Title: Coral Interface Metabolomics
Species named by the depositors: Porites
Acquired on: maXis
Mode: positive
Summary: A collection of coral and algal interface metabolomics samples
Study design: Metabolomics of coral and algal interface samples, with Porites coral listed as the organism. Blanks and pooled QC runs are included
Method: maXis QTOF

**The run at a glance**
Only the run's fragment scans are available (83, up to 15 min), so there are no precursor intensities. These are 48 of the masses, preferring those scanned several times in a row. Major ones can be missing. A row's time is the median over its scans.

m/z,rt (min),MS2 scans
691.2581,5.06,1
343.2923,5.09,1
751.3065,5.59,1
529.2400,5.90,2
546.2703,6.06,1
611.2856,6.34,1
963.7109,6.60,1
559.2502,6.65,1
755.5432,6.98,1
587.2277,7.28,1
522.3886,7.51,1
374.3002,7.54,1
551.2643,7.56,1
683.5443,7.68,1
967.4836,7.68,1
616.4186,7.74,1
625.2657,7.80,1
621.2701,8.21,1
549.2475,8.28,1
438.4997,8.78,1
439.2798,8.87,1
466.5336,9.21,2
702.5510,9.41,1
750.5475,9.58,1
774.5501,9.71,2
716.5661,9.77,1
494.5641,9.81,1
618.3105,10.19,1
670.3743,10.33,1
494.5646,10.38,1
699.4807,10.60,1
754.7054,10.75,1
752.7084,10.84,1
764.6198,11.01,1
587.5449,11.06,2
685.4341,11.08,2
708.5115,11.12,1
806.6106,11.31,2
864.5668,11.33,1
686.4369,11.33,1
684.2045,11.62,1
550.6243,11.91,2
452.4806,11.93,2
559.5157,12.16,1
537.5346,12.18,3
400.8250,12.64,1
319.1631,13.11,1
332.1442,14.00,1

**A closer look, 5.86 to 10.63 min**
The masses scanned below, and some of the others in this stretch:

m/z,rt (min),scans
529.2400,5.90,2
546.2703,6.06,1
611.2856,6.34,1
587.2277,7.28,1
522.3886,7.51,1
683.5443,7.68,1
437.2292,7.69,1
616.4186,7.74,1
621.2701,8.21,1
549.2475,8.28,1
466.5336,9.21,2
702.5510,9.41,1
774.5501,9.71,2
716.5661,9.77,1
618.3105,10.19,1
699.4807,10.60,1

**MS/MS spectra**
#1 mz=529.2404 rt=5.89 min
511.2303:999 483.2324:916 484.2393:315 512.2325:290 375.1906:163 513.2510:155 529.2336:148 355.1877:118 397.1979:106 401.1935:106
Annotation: Formula C23H29FN10O4 ([M+H]+), rings plus double bonds: 14. No structure assigned.
Annotated peaks:
m/z 511.2303 C23H28FN10O3+
m/z 484.2393 C22H30N9O4+
m/z 483.2324 C22H29N9O4+•

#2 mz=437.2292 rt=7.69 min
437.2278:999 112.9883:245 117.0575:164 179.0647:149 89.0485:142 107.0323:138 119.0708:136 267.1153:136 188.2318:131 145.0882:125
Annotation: By mass alone: 119.0708 C5H11O3+.

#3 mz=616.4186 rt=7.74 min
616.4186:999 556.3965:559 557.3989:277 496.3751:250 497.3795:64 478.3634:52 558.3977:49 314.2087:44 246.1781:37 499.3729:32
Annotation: Tentative composition C34H59NNaO7+.
Annotated peaks:
m/z 616.4186 C34H59NNaO7+ (precursor)
m/z 556.3965 C32H55NNaO5+
m/z 496.3751 C30H51NNaO3+
m/z 314.2087 C18H29NNaO2+

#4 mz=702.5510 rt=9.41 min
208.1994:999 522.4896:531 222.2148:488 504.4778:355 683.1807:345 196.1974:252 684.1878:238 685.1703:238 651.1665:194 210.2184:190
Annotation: Tentative composition C39H76NO9+. Some main peaks are unassigned, so the spectrum may be mixed.

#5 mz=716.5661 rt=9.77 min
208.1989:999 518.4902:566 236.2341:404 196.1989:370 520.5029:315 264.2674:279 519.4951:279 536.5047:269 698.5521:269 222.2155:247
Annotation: Tentative composition C40H78NO9+. Some main peaks are unassigned, so the spectrum may be mixed.

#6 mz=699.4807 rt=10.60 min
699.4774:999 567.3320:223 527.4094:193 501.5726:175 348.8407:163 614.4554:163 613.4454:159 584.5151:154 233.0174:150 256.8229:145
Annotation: Tentative composition C40H68NaO8+.

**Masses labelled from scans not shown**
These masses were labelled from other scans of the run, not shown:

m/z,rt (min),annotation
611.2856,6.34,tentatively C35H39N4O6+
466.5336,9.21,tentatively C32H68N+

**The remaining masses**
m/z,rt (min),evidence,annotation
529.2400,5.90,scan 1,probably C23H29FN10O4 [M+H]+
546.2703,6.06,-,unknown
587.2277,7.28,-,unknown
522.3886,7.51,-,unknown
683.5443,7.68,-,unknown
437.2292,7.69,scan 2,unknown
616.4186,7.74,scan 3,tentatively C34H59NNaO7+
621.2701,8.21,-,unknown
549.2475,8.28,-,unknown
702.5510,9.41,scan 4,tentatively C39H76NO9+ (the spectrum may be mixed)
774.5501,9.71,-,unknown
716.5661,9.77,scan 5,tentatively C40H78NO9+ (the spectrum may be mixed)
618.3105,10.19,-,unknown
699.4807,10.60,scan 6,tentatively C40H68NaO8+